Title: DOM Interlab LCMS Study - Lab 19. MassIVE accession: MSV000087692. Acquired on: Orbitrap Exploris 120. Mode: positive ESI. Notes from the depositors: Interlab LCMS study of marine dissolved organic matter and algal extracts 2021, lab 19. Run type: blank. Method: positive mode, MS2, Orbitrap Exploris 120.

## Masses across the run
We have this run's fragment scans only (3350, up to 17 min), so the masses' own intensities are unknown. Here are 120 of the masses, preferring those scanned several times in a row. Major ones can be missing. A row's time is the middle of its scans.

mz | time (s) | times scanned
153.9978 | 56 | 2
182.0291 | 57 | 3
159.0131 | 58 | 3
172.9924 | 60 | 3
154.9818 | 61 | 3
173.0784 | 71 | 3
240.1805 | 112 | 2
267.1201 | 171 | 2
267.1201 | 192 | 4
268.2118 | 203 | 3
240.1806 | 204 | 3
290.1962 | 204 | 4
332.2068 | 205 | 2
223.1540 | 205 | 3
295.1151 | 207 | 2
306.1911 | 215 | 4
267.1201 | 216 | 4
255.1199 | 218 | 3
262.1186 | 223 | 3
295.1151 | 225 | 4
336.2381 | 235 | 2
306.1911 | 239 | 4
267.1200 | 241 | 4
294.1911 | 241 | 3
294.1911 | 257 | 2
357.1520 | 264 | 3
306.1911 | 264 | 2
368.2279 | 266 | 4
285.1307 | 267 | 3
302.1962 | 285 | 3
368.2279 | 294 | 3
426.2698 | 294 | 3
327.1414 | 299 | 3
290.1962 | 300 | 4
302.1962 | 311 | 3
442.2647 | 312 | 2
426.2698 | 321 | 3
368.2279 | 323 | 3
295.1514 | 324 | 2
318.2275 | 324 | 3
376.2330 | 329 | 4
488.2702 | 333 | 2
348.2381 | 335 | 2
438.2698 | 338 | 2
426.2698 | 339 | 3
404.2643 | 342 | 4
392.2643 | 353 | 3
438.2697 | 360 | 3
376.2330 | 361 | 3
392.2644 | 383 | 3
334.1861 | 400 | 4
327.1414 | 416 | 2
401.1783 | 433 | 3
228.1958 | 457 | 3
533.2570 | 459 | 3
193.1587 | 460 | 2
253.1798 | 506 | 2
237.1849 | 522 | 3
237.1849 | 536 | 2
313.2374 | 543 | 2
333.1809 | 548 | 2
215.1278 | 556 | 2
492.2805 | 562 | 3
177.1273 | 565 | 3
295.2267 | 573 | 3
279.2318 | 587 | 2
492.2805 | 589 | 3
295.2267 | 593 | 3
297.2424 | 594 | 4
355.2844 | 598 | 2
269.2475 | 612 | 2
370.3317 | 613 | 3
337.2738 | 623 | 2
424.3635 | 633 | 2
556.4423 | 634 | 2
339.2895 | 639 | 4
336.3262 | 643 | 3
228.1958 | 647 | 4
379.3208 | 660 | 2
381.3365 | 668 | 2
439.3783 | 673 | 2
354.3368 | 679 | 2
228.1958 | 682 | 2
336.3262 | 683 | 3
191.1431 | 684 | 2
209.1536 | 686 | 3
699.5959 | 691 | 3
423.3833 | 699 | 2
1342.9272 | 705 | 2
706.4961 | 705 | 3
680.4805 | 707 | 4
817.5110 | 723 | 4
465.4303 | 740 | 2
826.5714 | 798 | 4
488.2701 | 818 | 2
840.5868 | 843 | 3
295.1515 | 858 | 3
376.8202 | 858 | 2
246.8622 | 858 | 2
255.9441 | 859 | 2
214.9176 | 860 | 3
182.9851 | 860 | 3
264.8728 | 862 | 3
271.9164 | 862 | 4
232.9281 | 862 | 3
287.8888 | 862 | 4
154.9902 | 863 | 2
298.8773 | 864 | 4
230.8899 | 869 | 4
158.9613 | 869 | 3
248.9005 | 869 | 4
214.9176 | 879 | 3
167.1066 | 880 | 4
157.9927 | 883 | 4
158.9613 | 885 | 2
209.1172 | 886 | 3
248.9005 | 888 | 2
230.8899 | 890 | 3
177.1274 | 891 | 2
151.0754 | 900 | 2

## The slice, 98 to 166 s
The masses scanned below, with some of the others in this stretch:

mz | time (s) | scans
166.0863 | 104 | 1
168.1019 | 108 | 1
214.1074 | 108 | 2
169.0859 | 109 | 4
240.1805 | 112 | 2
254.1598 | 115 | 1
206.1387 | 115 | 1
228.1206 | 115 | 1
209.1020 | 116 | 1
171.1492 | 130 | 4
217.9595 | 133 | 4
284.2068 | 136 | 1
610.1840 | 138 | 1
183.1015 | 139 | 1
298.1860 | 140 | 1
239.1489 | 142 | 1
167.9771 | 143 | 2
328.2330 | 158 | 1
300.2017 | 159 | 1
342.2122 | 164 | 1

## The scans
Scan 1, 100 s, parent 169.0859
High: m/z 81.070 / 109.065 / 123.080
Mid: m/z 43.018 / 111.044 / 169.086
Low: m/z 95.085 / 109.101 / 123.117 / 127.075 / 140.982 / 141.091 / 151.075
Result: Likely formula C9H12O3 ([M+H]+, ion C9H13O3+).
Peak assignments: 43.018 C2H3O+ | 81.070 C6H9+ (loss of C3H4O3) | 95.085 C7H11+ (loss of C2H2O3) | 109.065 C7H9O+ (loss of C2H4O2) | 111.044 C6H7O2+ (loss of C3H6O) | 127.075 C7H11O2+ (loss of C2H2O) | 141.091 C8H13O2+ (loss of CO) | 151.075 C9H11O2+ (loss of H2O) | 169.086 C9H13O3+ (precursor)
Ranked candidates for C9H12O3 [M+H]+: 3-methyl-2-(3-oxobutyl)-2H-furan-5-one, CC(=O)CCC1OC(=O)C=C1C (0.27) | 3,5-dimethyl-5-(2-oxopropyl)furan-2-one, CC(=O)CC1(C)C=C(C)C(=O)O1 (0.14) | CC(=O)CCC1=C(C)COC1=O (in silico) (0.05) | none of these (0.54)

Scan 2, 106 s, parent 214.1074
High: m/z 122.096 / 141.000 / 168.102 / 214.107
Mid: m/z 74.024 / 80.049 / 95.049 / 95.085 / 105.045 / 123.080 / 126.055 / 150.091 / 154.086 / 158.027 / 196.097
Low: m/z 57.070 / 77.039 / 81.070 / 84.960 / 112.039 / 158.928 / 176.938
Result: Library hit: kainic acid; C10H15NO4; [M+H]+; C=C(C)C1CNC(C(=O)O)C1CC(=O)O.
Peak assignments: 74.024 C2H4NO2+ | 80.049 C5H6N+ | 81.070 C6H9+ | 95.085 C7H11+ | 112.039 C5H6NO2+ | 122.096 C8H12N+ (loss of C2H4O4) | 126.055 C6H8NO2+ (loss of C4H8O2) | 150.091 C9H12NO+ (loss of CH2O2 + H2O) | 154.086 C8H12NO2+ from *C1C(C(=C)C)CNC1C(=O)O | 168.102 C9H14NO2+ (loss of CH2O2) | 196.097 C10H14NO3+ (loss of H2O) | 214.107 C10H16NO4+ (precursor)

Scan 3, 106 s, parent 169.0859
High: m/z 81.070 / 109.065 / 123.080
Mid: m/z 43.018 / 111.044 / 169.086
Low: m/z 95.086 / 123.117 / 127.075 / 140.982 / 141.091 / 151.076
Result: Likely formula C9H12O3 ([M+H]+, ion C9H13O3+).
Peak assignments: 43.018 C2H3O+ | 81.070 C6H9+ (loss of C3H4O3) | 95.086 C7H11+ (loss of C2H2O3) | 109.065 C7H9O+ (loss of C2H4O2) | 111.044 C6H7O2+ (loss of C3H6O) | 127.075 C7H11O2+ (loss of C2H2O) | 141.091 C8H13O2+ (loss of CO) | 151.076 C9H11O2+ (loss of H2O) | 169.086 C9H13O3+ (precursor)
Ranked candidates for C9H12O3 [M+H]+: 3-methyl-2-(3-oxobutyl)-2H-furan-5-one, CC(=O)CCC1OC(=O)C=C1C (0.27) | 3,5-dimethyl-5-(2-oxopropyl)furan-2-one, CC(=O)CC1(C)C=C(C)C(=O)O1 (0.14) | CC(=O)CCC1=C(C)COC1=O (in silico) (0.05) | none of these (0.54)

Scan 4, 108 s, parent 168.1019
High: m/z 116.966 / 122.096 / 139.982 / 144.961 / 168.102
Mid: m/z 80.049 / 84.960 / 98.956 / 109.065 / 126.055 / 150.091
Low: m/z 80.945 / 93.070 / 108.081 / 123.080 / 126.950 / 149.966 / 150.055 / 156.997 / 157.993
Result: Best ion formula, uncertain: C9H14NO2+. Possibly formed in the source.

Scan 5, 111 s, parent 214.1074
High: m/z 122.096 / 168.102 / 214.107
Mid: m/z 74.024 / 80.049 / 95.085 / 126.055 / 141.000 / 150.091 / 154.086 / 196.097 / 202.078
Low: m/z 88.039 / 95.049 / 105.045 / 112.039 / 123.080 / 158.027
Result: kainic acid, C10H15NO4, [M+H]+, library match (level 2). SMILES C=C(C)C1CNC(C(=O)O)C1CC(=O)O.
Peak assignments: 74.024 C2H4NO2+ | 80.049 C5H6N+ | 88.039 C3H6NO2+ | 95.085 C7H11+ | 112.039 C5H6NO2+ | 122.096 C8H12N+ (loss of C2H4O4) | 126.055 C6H8NO2+ (loss of C4H8O2) | 150.091 C9H12NO+ (loss of CH2O2 + H2O) | 154.086 C8H12NO2+ from *C1C(C(=C)C)CNC1C(=O)O | 168.102 C9H14NO2+ (loss of CH2O2) | 196.097 C10H14NO3+ (loss of H2O) | 214.107 C10H16NO4+ (precursor)

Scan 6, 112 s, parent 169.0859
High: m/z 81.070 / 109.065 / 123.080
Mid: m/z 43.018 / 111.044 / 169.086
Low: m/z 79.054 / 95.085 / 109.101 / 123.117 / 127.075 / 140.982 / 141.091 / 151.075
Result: Likely formula C9H12O3 ([M+H]+, ion C9H13O3+).
Peak assignments: 43.018 C2H3O+ | 79.054 C6H7+ (loss of C3H6O3) | 81.070 C6H9+ (loss of C3H4O3) | 95.085 C7H11+ (loss of C2H2O3) | 109.065 C7H9O+ (loss of C2H4O2) | 111.044 C6H7O2+ (loss of C3H6O) | 127.075 C7H11O2+ (loss of C2H2O) | 141.091 C8H13O2+ (loss of CO) | 151.075 C9H11O2+ (loss of H2O) | 169.086 C9H13O3+ (precursor)
Ranked candidates for C9H12O3 [M+H]+: 3-methyl-2-(3-oxobutyl)-2H-furan-5-one, CC(=O)CCC1OC(=O)C=C1C (0.27) | 3,5-dimethyl-5-(2-oxopropyl)furan-2-one, CC(=O)CC1(C)C=C(C)C(=O)O1 (0.14) | CC(=O)CCC1=C(C)COC1=O (in silico) (0.05) | none of these (0.54)

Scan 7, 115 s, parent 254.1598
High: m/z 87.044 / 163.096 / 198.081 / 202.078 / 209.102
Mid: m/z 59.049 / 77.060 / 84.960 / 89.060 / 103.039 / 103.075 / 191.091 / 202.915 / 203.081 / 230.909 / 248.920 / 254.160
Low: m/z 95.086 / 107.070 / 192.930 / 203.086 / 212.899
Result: Best ion formula, uncertain: C10H24NO6+. The call may need more than this one scan.
Peak assignments: 59.049 C3H7O+ | 77.060 C3H9O2+ | 87.044 C4H7O2+ | 89.060 C4H9O2+ | 95.086 C7H11+ | 103.039 C4H7O3+ | 103.075 C5H11O2+ | 107.070 C4H11O3+ | 163.096 C7H15O4+ (loss of C3H9NO2) | 191.091 C8H15O5+ | 209.102 C8H17O6+ (loss of C2H7N) | 254.160 C10H24NO6+ (precursor)

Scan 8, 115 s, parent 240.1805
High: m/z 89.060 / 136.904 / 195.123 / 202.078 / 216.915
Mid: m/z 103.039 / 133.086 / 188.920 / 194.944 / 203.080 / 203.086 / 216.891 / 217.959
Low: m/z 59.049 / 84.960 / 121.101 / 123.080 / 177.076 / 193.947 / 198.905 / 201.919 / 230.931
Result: Ion formula C10H26NO5+; adduct and structure open. A better scan would help confirm this. Some main peaks are unassigned, so the spectrum may be mixed.

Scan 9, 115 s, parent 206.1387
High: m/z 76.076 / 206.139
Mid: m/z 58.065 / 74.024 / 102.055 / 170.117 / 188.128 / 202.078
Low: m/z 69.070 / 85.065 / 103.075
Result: Neutral formula C9H19NO4 ([M+H]+); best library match Dexpanthenol, SMILES CC(C)(CO)C(O)C(=O)NCCCO.
Peak assignments: 58.065 C3H8N+ | 69.070 C5H9+ | 74.024 C2H4NO2+ | 76.076 C3H10NO+ | 85.065 C5H9O+ | 102.055 C4H8NO2+ from *C(=O)NCCCO | 103.075 C5H11O2+ from *C(O)C(C)(C)CO | 170.117 C9H16NO2+ (loss of 2 H2O) | 188.128 C9H18NO3+ (loss of H2O) | 206.139 C9H20NO4+ (precursor)

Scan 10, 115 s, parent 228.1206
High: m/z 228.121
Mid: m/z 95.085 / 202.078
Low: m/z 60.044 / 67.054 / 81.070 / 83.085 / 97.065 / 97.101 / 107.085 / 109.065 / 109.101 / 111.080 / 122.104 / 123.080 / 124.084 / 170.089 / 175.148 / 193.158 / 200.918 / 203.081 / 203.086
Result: Appears at about the same time as scan 9, and together they fit one molecule, C9H19NO4, as [M+H]+ there and [M+Na]+ here. So this ion is probably C9H19NNaO4+.

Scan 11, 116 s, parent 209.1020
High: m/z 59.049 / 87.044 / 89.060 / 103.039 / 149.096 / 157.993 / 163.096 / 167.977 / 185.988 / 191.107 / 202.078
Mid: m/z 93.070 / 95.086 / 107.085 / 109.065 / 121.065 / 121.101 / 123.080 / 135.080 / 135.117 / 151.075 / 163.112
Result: Best ion formula, uncertain: C8H17O6+. A better scan would help confirm this.

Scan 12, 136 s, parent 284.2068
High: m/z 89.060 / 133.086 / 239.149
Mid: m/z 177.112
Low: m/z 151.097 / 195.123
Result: [M+NH4]+ of C12H26O6; best candidate, uncertain: 3,6,9,12,15-Pentaoxaheptadecan-1-ol, CCOCCOCCOCCOCCOCCO.
Peak assignments: 89.060 C4H9O2+ | 133.086 C6H13O3+ | 151.097 C6H15O4+ | 195.123 C8H19O5+ (loss of C4H11NO) | 239.149 C10H23O6+ (loss of C2H7N)
Ranked candidates for C12H26O6 [M+NH4]+: 3,6,9,12,15-Pentaoxaheptadecan-1-ol, CCOCCOCCOCCOCCOCCO (0.55) | none of these (0.45)

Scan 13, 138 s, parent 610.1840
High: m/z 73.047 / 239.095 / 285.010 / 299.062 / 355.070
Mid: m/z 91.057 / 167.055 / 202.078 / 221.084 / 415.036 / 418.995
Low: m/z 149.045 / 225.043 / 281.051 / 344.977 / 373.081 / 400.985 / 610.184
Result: Likely siloxane background ion.

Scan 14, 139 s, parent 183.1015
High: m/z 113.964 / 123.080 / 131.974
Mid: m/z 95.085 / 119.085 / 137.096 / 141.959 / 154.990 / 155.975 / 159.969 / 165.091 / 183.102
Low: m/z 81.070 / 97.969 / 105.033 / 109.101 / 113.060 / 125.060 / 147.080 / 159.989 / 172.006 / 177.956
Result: Best ion formula, uncertain: C10H15O3+. Possibly formed in the source. Some main peaks are unassigned, so the spectrum may be mixed.

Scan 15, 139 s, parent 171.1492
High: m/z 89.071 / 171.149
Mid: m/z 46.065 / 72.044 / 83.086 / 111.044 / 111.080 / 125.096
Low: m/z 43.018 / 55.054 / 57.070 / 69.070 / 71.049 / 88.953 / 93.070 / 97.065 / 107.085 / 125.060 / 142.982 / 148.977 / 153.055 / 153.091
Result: Likely formula C9H18N2O ([M+H]+, ion C9H19N2O+).
Peak assignments: 43.018 C2H3O+ | 46.065 C2H8N+ | 55.054 C4H7+ | 57.070 C4H9+ | 69.070 C5H9+ | 71.049 C4H7O+ | 72.044 C3H6NO+ (loss of C6H13N) | 83.086 C6H11+ (loss of C3H8N2O) | 89.071 C3H9N2O+ (loss of C6H10) | 93.070 C7H9+ | 97.065 C6H9O+ (loss of C3H10N2) | 107.085 C8H11+ | 111.080 C7H11O+ (loss of C2H8N2) | 171.149 C9H19N2O+ (precursor)
Ranked candidates for C9H18N2O [M+H]+: 3-Cyclohexyl-1,1-dimethylurea, CN(C)C(=O)NC1CCCCC1 (0.36) | none of these (0.64)

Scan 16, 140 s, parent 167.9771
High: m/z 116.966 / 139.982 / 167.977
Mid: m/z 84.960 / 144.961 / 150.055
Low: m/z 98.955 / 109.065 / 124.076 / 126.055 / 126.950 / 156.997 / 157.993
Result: Precursor loses CO to 139.982.

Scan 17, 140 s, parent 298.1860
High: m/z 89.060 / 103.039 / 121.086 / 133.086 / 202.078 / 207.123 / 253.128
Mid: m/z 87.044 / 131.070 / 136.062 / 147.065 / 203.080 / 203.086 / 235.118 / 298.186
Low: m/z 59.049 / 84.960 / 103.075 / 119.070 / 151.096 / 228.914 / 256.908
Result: Likely formula C12H24O7 ([M+NH4]+, ion C12H28NO7+). Likely class: Carboxylic acids and derivatives.
Peak assignments: 59.049 C3H7O+ | 87.044 C4H7O2+ | 89.060 C4H9O2+ | 103.039 C4H7O3+ | 103.075 C5H11O2+ | 119.070 C5H11O3+ | 131.070 C6H11O3+ | 133.086 C6H13O3+ | 147.065 C6H11O4+ | 151.096 C6H15O4+ | 207.123 C9H19O5+ (loss of C3H9NO2) | 235.118 C10H19O6+ | 253.128 C10H21O7+ (loss of C2H7N) | 298.186 C12H28NO7+ (precursor)
Ranked candidates for C12H24O7 [M+NH4]+: CCOC(=O)COCCOCCOCCOCCO (0.48) | none of these (0.52)

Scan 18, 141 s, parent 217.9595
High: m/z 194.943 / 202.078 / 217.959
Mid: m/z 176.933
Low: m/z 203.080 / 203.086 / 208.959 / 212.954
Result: Likely salt cluster ion: C4H7NO3NaK2+.

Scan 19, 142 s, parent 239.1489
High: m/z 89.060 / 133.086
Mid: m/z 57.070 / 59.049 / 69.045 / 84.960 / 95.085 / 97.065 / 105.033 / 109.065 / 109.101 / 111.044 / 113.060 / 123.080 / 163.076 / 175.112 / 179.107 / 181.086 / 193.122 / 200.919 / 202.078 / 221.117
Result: Best ion formula, uncertain: C10H23O6+.
Peak assignments: 57.070 C4H9+ | 59.049 C3H7O+ | 89.060 C4H9O2+ | 95.085 C7H11+ | 97.065 C6H9O+ | 105.033 C7H5O+ | 109.065 C7H9O+ | 109.101 C8H13+ | 111.044 C6H7O2+ | 113.060 C6H9O2+ | 133.086 C6H13O3+
Ranked candidates for C10H22O6 [M+H]+: pentaethylene glycol, OCCOCCOCCOCCOCCO (0.18) | none of these (0.82)

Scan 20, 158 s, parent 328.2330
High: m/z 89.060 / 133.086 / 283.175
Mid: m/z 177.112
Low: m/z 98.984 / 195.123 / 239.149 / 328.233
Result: [M+NH4]+ of C14H30O7; best candidate, uncertain: CCOCCOCCOCCOCCOCCOCCO.
Peak assignments: 89.060 C4H9O2+ | 133.086 C6H13O3+ | 177.112 C8H17O4+ | 195.123 C8H19O5+ | 239.149 C10H23O6+ (loss of C4H11NO) | 283.175 C12H27O7+ (loss of C2H7N) | 328.233 C14H34NO7+ (precursor)
Ranked candidates for C14H30O7 [M+NH4]+: CCOCCOCCOCCOCCOCCOCCO (0.63) | none of these (0.37)

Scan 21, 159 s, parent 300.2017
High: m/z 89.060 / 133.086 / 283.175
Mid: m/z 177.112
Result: Hexaethylene glycol, OCCOCCOCCOCCOCCOCCO; C12H26O7, [M+NH4]+. No standard was run.
Peak assignments: 89.060 C4H9O2+ from *CCOCCO | 133.086 C6H13O3+ from *CCOCCOCCO | 283.175 C12H27O7+ (loss of NH3)
Ranked candidates for C12H26O7 [M+NH4]+: Hexaethylene glycol, OCCOCCOCCOCCOCCOCCO (0.95) | none of these (0.05)

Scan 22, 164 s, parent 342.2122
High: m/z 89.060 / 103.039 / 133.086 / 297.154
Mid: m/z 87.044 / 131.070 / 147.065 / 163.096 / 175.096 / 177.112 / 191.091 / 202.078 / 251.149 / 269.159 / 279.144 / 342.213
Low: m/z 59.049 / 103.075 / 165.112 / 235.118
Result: Tentatively CCOC(=O)COCCOCCOCCOCCOCCO or a related isomer (C14H28O8, [M+NH4]+).
Peak assignments: 59.049 C3H7O+ | 87.044 C4H7O2+ | 89.060 C4H9O2+ | 103.039 C4H7O3+ | 103.075 C5H11O2+ | 131.070 C6H11O3+ | 133.086 C6H13O3+ | 147.065 C6H11O4+ | 163.096 C7H15O4+ | 165.112 C7H17O4+ | 175.096 C8H15O4+ | 177.112 C8H17O4+ | 251.149 C11H23O6+ (loss of C3H9NO2) | 269.159 C11H25O7+ (loss of C3H7NO) | 279.144 C12H23O7+ | 297.154 C12H25O8+ (loss of C2H7N) | 342.213 C14H32NO8+ (precursor)
Ranked candidates for C14H28O8 [M+NH4]+: CCOC(=O)COCCOCCOCCOCCOCCO (0.42) | none of these (0.58)

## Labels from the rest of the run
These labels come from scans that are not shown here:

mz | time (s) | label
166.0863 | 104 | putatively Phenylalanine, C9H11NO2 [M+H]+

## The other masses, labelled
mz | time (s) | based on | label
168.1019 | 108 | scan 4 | tentatively C9H14NO2+
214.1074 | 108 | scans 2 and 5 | putatively kainic acid, C10H15NO4 [M+H]+
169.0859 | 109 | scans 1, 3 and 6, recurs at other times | probably C9H12O3 [M+H]+ (perhaps background, or a peak's tail)
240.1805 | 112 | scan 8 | probably C10H26NO5+ (the spectrum may be mixed), in a PEG-type series, so probably a contaminant
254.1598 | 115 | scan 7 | tentatively C10H24NO6+, in a PEG-type series, so probably a contaminant
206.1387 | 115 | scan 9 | putatively Dexpanthenol, C9H19NO4 [M+H]+
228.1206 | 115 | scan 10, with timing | probably [M+Na]+ of the molecule that gives 206.1387 (putatively Dexpanthenol)
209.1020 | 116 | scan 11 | tentatively C8H17O6+
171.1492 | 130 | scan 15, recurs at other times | probably C9H18N2O [M+H]+ (perhaps background, or a peak's tail)
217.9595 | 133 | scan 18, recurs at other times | probably a salt cluster ion (perhaps background, or a peak's tail)
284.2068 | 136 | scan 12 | tentatively 3,6,9,12,15-Pentaoxaheptadecan-1-ol, C12H26O6 [M+NH4]+, usually a lab contaminant
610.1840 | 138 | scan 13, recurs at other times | probably a siloxane background ion (perhaps background, or a peak's tail)
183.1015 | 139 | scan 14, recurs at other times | tentatively C10H15O3+ (the spectrum may be mixed) (perhaps background, or a peak's tail)
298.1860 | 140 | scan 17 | probably C12H24O7 [M+NH4]+, in a PEG-type series, so probably a contaminant
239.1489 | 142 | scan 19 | tentatively C10H23O6+
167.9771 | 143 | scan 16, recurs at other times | unknown (perhaps background, or a peak's tail)
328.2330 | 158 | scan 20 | tentatively CCOCCOCCOCCOCCOCCOCCO, C14H30O7 [M+NH4]+, usually a lab contaminant
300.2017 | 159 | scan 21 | Hexaethylene glycol, C12H26O7 [M+NH4]+, usually a lab contaminant
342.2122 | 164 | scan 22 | tentatively CCOC(=O)COCCOCCOCCOCCOCCO or an isomer, C14H28O8 [M+NH4]+, usually a lab contaminant

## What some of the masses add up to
- At 115 s, 2 masses probably come from one molecule, putatively Dexpanthenol (C9H19NO4): 206.1387 [M+H]+ and 228.1206 [M+Na]+.